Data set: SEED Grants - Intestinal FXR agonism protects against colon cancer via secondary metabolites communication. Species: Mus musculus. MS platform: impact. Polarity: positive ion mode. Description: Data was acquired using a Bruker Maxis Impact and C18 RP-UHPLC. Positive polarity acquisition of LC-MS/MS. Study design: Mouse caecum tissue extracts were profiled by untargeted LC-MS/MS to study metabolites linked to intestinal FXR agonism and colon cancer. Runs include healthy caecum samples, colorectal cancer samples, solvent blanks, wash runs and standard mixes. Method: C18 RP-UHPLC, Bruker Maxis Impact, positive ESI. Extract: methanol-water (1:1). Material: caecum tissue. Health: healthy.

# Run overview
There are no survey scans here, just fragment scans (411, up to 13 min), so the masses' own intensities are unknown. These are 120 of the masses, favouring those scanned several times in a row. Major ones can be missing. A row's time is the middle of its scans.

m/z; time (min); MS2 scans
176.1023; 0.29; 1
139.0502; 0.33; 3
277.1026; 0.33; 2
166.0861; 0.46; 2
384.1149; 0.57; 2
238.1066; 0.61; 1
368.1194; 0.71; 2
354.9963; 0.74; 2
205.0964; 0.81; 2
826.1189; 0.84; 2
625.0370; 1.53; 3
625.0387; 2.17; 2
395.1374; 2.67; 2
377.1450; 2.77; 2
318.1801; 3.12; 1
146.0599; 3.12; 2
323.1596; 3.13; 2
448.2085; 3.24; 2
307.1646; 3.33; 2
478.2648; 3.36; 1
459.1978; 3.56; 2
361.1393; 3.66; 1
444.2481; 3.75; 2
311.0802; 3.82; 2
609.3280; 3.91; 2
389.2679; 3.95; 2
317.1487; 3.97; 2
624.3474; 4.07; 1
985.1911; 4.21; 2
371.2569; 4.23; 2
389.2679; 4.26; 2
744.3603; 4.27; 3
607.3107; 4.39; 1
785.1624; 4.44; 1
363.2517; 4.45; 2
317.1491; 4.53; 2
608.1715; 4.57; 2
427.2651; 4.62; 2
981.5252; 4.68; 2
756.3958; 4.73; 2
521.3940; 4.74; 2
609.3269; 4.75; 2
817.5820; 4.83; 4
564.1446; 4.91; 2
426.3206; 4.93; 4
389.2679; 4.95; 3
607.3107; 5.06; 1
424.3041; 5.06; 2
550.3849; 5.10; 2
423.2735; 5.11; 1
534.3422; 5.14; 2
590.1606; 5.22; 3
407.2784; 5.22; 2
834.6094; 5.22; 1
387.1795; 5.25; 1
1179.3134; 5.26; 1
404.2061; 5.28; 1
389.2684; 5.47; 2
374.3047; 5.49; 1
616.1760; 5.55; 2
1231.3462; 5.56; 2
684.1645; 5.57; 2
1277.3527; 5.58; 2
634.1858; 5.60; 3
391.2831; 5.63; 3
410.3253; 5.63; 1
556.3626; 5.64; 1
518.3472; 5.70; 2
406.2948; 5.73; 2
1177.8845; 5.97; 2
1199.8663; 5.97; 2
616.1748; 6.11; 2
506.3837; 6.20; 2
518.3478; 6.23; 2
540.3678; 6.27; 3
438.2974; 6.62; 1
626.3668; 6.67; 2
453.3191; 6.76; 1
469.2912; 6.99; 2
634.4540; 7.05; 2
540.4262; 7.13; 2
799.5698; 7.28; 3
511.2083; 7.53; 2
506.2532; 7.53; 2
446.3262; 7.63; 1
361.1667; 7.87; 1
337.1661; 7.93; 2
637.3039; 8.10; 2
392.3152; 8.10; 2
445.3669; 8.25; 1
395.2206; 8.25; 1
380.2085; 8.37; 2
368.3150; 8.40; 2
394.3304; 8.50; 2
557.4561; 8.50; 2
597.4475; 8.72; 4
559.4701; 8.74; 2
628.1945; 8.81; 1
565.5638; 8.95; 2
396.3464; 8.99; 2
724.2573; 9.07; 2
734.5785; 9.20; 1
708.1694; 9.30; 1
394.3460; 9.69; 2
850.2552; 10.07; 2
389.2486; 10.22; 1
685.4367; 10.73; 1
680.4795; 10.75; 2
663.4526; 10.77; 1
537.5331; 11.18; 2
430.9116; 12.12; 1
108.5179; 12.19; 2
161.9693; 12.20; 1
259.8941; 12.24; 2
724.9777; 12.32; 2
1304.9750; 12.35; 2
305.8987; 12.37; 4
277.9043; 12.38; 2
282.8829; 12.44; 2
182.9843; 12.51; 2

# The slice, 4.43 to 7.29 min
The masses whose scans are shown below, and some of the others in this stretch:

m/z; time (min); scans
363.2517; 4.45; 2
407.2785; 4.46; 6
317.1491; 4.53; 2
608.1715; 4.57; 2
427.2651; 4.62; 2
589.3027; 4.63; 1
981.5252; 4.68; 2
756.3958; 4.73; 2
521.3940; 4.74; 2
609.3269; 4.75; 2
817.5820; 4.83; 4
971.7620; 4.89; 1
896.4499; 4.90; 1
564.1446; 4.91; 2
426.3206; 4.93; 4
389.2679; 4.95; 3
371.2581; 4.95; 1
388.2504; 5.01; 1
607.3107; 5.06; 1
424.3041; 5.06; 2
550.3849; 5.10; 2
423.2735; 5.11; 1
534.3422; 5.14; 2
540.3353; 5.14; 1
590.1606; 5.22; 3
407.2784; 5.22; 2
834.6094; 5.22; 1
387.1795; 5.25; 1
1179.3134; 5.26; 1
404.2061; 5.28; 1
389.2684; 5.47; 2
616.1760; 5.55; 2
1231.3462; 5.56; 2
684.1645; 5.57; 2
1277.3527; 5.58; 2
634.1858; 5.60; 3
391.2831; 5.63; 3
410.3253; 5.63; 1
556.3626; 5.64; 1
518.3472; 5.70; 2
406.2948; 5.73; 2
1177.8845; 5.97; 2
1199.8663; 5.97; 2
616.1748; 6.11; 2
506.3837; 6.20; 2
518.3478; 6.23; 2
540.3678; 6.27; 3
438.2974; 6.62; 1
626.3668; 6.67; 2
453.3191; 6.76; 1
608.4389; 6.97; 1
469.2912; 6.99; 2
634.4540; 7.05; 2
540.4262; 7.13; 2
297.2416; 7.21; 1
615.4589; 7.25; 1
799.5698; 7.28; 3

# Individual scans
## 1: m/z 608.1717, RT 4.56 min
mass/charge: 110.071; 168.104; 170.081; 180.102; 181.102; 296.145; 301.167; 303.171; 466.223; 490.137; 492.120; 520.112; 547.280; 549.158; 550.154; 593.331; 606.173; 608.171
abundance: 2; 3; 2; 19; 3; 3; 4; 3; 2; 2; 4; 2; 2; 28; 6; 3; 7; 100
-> Fragments with one fitting formula: 170.081 C8H12NO3+, 110.071 C5H8N3+.

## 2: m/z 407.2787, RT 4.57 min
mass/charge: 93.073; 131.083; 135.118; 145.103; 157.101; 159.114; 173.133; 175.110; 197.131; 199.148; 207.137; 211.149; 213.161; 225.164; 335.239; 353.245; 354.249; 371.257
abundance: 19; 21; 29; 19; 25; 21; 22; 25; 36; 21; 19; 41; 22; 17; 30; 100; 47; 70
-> Likely formula C24H38O5 ([M+H]+, ion C24H39O5+).

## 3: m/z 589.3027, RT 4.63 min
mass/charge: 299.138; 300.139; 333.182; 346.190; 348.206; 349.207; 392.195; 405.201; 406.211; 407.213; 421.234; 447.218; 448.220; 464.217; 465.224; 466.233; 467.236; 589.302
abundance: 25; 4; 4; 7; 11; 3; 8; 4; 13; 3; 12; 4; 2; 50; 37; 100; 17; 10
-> Likely formula C33H40N4O6 ([M+H]+, ion C33H41N4O6+). Confidence 0.86. Class: Tetrapyrroles and derivatives.
Peak assignments:
  299.138 C17H19N2O3+
  346.190 C22H24N3O+
  348.206 C22H26N3O+
  392.195 C23H26N3O3+
  406.211 C24H28N3O3+
  421.234 C22H33N2O6+
  464.217 C26H30N3O5+
  465.224 C26H31N3O5+•
  466.233 C26H32N3O5+
  589.302 C33H41N4O6+ (precursor)
Candidates for C33H40N4O6 [M+H]+, with the chance of each:
  CC=C1C(=CC2=NC(=Cc3[nH]c(CC4NC(=O)C(CC)=C4C)c(C)c3CCC(=O)O)C(CCC(=O)O)=C2C)NC(=O)C1C (in silico) 0.13
  something else 0.87

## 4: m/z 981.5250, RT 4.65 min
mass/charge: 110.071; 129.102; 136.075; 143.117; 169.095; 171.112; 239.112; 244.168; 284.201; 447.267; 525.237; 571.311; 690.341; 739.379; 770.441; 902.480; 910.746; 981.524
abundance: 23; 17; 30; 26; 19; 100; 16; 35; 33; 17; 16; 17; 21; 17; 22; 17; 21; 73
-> Fragments with one fitting formula: 143.117 C7H15N2O+, 129.102 C6H13N2O+.

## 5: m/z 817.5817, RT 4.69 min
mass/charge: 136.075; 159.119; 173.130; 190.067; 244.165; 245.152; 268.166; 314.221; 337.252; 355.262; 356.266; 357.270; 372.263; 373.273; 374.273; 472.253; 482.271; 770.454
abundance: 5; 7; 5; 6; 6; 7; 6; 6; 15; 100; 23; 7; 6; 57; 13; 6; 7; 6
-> The ion is C48H81O10+. A better scan would help confirm this. Confidence 0.98.
Peak assignments:
  337.252 C24H33O+
  355.262 C24H35O2+
  373.273 C24H37O3+

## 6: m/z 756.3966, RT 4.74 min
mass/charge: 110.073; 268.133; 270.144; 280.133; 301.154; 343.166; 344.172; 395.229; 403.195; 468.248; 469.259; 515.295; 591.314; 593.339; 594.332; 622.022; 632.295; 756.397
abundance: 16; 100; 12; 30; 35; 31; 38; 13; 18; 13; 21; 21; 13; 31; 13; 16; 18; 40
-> Unassigned.

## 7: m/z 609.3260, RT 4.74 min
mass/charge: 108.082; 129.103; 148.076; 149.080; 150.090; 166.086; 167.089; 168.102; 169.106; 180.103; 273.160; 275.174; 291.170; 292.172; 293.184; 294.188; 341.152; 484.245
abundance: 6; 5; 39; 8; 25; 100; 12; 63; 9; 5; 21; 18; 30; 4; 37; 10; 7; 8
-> Likely formula C33H44N4O7 ([M+H]+, ion C33H45N4O7+). Confidence 0.87. Class: Tetrapyrroles and derivatives.
Peak assignments:
  129.103 C6H13N2O+
  148.076 C9H10NO+
  150.090 C7H10N4+•
  166.086 C9H12NO2+
  168.102 C9H14NO2+
  273.160 C16H21N2O2+
  275.174 C16H23N2O2+
  291.170 C16H23N2O3+
  341.152 C24H21O2+
Candidates for C33H44N4O7 [M+H]+, with the chance of each:
  CCC1=C(C)C(Cc2[nH]c(Cc3[nH]c(CC4NC(=O)C(C)=C4CCO)c(C)c3CCC(=O)O)c(CCC(=O)O)c2C)NC1=O 0.10
  something else 0.90

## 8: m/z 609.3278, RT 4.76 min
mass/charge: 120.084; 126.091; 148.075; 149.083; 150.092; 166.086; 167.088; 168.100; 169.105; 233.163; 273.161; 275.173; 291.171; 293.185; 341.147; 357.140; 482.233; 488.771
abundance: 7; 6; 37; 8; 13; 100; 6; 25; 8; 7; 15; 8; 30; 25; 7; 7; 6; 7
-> Likely formula C33H44N4O7 ([M+H]+, ion C33H45N4O7+). Confidence 0.73. Class: Tetrapyrroles and derivatives.
Peak assignments:
  126.091 C7H12NO+
  148.075 C9H10NO+
  150.092 C9H12NO+
  166.086 C9H12NO2+
  168.100 C7H12N4O+•
  291.171 C19H21N3+•
  293.185 C16H25N2O3+
  357.140 C14H21N4O7+
  482.233 C31H32NO4+
Candidates for C33H44N4O7 [M+H]+, with the chance of each:
  CCC1=C(C)C(Cc2[nH]c(Cc3[nH]c(CC4NC(=O)C(C)=C4CCO)c(C)c3CCC(=O)O)c(CCC(=O)O)c2C)NC1=O 0.06
  CCC1C(=O)NC(Cc2[nH]c(Cc3[nH]c(C=C4NC(=O)C(C)C4CC)c(C)c3CCC(=O)O)c(CCC(=O)O)c2C)C1=CO 0.05
  CCC1=C(C)C(O)(Cc2[nH]c(Cc3[nH]c(C=C4NC(=O)C(C)C4CC)c(C)c3CCC(=O)O)c(CCC(=O)O)c2C)NC1=O 0.04
  something else 0.85

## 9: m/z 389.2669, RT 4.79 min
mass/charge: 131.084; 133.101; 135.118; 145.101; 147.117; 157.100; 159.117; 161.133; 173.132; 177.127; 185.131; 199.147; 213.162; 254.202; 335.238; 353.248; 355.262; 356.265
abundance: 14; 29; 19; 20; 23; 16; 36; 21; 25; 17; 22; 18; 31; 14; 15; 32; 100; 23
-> The ion is C24H37O4+. Confidence 1.00. Class: Steroids and steroid derivatives.
Peak assignments:
  131.084 C10H11+
  133.101 C10H13+
  145.101 C11H13+
  147.117 C11H15+
  157.100 C12H13+
  159.117 C12H15+
  161.133 C12H17+
  173.132 C13H17+
  177.127 C12H17O+
  213.162 C16H21+
  254.202 C19H26+•
  335.238 C24H31O+ loss of 3 H2O
  353.248 C24H33O2+ loss of 2 H2O

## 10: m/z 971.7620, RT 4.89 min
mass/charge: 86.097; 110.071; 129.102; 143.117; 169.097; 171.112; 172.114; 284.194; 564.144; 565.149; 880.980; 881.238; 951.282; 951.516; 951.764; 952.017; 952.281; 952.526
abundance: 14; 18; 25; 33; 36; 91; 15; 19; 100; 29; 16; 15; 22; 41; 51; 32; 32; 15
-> Fragments with one fitting formula: 171.112 C8H15N2O2+, 169.097 C8H13N2O2+, 129.102 C6H13N2O+, 110.071 C5H8N3+, 86.097 C5H12N+. Often a marker: 110.071 (histidine immonium); isomers are possible.

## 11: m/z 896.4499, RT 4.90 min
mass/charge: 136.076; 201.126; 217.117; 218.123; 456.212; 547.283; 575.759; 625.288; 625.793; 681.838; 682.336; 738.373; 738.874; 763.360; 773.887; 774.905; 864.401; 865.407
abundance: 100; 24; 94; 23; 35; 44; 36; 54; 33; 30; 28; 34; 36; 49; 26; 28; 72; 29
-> Unassigned.

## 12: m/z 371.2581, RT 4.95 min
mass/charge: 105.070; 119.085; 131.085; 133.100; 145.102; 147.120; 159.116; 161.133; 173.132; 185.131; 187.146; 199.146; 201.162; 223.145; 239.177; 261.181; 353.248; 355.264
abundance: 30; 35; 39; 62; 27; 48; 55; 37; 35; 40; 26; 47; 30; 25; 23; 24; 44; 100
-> The ion is C24H35O3+.

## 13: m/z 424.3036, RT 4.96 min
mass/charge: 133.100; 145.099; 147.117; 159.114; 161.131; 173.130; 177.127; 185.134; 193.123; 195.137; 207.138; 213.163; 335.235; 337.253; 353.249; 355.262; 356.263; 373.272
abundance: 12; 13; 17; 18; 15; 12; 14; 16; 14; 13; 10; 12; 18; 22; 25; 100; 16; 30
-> Tentative composition C24H42NO5+.

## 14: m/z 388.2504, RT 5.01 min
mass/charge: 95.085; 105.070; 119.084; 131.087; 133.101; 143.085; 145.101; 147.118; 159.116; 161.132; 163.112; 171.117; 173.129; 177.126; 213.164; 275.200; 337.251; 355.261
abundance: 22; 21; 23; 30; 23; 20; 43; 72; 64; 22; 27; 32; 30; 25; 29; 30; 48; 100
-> Fragments with one fitting formula: 171.117 C13H15+, 163.112 C11H15O+, 161.132 C12H17+, 159.116 C12H15+, 145.101 C11H13+, 143.085 C11H11+, 133.101 C10H13+, 105.070 C8H9+, 95.085 C7H11+.

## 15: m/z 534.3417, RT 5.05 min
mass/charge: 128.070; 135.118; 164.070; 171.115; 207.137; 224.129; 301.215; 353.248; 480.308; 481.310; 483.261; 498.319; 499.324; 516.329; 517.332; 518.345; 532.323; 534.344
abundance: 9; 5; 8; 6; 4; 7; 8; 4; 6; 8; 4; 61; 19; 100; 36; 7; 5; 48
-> Tentative composition C30H48NO7+. A better scan would help confirm this. Confidence 0.78.
Peak assignments:
  128.070 C6H10NO2+
  164.070 C9H10NO2+
  207.137 C13H19O2+
  224.129 C12H18NO3+
  301.215 C20H29O2+
  353.248 C24H33O2+
  498.319 C30H44NO5+ loss of 2 H2O
  516.329 C30H46NO6+ loss of H2O
  534.344 C30H48NO7+ (precursor)

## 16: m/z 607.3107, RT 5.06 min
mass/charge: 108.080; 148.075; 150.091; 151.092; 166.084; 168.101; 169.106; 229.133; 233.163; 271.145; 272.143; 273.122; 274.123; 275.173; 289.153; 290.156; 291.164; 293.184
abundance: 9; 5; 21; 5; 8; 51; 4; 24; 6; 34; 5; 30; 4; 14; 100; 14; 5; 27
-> Tentative composition C33H43N4O7+. Confidence 0.78.
Peak assignments:
  108.080 C7H10N+
  148.075 C9H10NO+
  150.091 C9H12NO+
  168.101 C9H14NO2+
  229.133 C14H17N2O+
  272.143 C20H18N+
  273.122 C15H17N2O3+
  289.153 C16H21N2O3+

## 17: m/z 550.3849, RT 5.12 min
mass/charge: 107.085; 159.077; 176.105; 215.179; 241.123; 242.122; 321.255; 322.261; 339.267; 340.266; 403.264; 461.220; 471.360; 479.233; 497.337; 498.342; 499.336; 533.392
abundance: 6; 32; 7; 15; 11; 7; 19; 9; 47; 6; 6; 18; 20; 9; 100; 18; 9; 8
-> Likely Citrulline-DCA, CC(CCC(=O)NC(CCCNC(N)=O)C(=O)O)C1CCC2C3CCC4CC(O)CCC4(C)C3CC(O)C12C or a close isomer (C30H51N3O6, [M+H]+). Confidence 0.89. Class: Steroids and steroid derivatives.
Peak assignments:
  107.085 C8H11+
  215.179 C16H23+
  241.123 C16H17O2+
  339.267 C24H35O+
  403.264 C28H35O2+
  497.337 C30H45N2O4+ loss of 2 H2O + NH3
Candidates for C30H51N3O6 [M+H]+, with the chance of each:
  Citrulline-DCA, CC(CCC(=O)NC(CCCNC(N)=O)C(=O)O)C1CCC2C3CCC4CC(O)CCC4(C)C3CC(O)C12C 0.21
  Citrulline-UDCA, CC(CCC(=O)NC(CCCNC(N)=O)C(=O)O)C1CCC2C3C(O)CC4CC(O)CCC4(C)C3CCC12C 0.04
  something else 0.75

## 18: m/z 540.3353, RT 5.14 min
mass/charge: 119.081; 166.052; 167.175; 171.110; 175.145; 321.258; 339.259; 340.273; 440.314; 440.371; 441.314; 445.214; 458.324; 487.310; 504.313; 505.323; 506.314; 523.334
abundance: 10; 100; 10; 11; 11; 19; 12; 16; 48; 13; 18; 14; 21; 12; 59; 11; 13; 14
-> Tentative composition C29H50NO6S+. Confidence 0.65. Class: Steroids and steroid derivatives.
Peak assignments:
  166.052 C5H12NO3S+
  440.314 C28H42NO3+
  440.371 C26H50NO4+ loss of C3O2S
  458.324 C28H44NO4+
  487.310 C29H45NO3S+•
  504.313 C29H46NO4S+ loss of 2 H2O
  505.323 C29H47NO4S+•

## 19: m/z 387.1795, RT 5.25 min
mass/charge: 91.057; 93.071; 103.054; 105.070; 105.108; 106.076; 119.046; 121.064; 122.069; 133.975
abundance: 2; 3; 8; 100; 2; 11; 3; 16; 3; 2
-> Likely formula C22H26O6 ([M+H]+, ion C22H27O6+). A better scan would help confirm this. Confidence 0.86.
Peak assignments:
  103.054 C8H7+
  105.070 C8H9+
  121.064 C8H9O+
Candidates for C22H26O6 [M+H]+, with the chance of each:
  Cc1ccc(C2OC3COC(c4ccc(C)cc4)OC3C(C(O)CO)O2)cc1 0.33
  Cc1ccc(C2OCC(C(O)C(O)C3COC(c4ccc(C)cc4)O3)O2)cc1 0.10
  Cc1ccc(C2OC3COC(c4ccccc4C)OC3C(C(O)CO)O2)cc1 0.05
  Cc1cccc(C2OC3COC(c4cccc(C)c4)OC3C(C(O)CO)O2)c1 0.04
  Cc1ccccc1C1OC2COC(c3ccccc3C)OC2C(C(O)CO)O1 0.03
  something else 0.45

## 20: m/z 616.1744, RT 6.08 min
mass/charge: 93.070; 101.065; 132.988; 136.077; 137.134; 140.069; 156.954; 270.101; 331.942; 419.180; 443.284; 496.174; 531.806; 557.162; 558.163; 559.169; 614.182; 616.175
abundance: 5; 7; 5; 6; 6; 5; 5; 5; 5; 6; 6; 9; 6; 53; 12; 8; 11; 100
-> Fragments with one fitting formula: 93.070 C7H9+.

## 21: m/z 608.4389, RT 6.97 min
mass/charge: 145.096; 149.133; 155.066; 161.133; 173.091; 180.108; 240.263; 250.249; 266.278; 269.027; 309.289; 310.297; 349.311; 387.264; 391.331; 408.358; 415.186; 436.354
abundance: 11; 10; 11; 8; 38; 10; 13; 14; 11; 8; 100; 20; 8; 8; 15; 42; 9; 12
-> Fragments with one fitting formula: 161.133 C12H17+.

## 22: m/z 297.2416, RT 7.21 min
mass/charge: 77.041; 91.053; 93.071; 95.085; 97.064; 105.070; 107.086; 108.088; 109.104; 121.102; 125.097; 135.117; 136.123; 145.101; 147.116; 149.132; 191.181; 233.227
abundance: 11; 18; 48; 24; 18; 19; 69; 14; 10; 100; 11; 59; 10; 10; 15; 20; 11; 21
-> A weak lead: FA 18:2;O, C18H32O3, [M+H]+. Confidence 0.52.
Peak assignments:
  95.085 C7H11+
  97.064 C6H9O+
  105.070 C8H9+
  107.086 C8H11+
  121.102 C9H13+
  135.117 C10H15+
  145.101 C11H13+
  147.116 C11H15+
  149.132 C11H17+
  233.227 C17H29+ loss of CH2O2 + H2O

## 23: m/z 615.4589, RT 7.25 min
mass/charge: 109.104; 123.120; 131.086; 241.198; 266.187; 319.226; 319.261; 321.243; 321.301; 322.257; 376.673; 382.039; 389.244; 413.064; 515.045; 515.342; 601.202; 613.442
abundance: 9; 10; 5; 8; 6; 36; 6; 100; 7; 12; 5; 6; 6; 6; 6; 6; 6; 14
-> Elutes with scan 22, and together they fit one molecule, C18H32O3, as [M+H]+ there and [2M+Na]+ here. That would make the ion C36H64NaO6+.
Peak assignments:
  131.086 C10H11+
  319.226 C20H31O3+
  319.261 C19H36NaO2+
  321.243 C20H33O3+

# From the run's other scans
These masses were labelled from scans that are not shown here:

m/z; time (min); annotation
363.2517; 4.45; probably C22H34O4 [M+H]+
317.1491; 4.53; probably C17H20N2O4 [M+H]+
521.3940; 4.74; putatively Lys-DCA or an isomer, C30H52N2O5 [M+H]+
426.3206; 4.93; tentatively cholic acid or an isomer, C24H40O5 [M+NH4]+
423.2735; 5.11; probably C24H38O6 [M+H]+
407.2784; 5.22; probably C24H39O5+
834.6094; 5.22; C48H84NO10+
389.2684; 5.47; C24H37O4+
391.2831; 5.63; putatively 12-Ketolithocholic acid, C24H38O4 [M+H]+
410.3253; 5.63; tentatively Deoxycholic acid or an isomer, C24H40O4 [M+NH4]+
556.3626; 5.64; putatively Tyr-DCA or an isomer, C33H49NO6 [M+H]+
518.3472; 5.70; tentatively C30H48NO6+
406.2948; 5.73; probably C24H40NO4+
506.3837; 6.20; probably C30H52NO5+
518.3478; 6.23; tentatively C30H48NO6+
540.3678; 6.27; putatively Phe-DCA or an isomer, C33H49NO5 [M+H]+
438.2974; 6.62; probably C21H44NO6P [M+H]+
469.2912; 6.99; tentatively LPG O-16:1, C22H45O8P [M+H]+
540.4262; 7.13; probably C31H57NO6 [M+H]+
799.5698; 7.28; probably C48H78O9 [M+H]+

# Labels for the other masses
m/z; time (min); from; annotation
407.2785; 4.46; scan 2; probably C24H38O5 [M+H]+
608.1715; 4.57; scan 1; unknown
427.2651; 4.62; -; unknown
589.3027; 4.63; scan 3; probably C33H40N4O6 [M+H]+
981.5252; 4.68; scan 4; unknown
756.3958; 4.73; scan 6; unknown
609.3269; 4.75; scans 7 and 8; probably C33H44N4O7 [M+H]+
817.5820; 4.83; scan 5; probably C48H81O10+
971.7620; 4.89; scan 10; unknown
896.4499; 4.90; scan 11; unknown
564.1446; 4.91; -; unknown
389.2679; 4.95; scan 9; C24H37O4+
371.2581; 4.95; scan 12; probably C24H35O3+
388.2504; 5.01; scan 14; unknown
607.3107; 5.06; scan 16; tentatively C33H43N4O7+
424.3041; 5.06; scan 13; tentatively C24H42NO5+
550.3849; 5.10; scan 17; likely Citrulline-DCA or an isomer, C30H51N3O6 [M+H]+
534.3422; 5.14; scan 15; tentatively C30H48NO7+
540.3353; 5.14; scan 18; tentatively C29H50NO6S+
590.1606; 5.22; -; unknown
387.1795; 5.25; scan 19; probably C22H26O6 [M+H]+
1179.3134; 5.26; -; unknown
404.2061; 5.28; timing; probably [M+NH4]+ of the molecule that gives 387.1795 (C22H26O6)
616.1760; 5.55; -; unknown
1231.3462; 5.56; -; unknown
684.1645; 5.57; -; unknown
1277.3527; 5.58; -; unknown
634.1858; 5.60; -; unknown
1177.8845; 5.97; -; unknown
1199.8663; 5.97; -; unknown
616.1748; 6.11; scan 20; unknown
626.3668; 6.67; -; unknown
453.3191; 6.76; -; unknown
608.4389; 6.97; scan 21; unknown
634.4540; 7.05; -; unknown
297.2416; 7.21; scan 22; tentatively FA 18:2;O, C18H32O3 [M+H]+
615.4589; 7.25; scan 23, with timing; probably [2M+Na]+ of the molecule that gives 297.2416 (tentatively FA 18:2;O)

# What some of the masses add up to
- At 5.25 min, 2 masses probably come from one molecule, C22H26O6: 387.1795 [M+H]+ and 404.2061 [M+NH4]+.
- At 7.21 min, 2 masses probably come from one molecule, tentatively FA 18:2;O (C18H32O3): 297.2416 [M+H]+ and 615.4589 [2M+Na]+.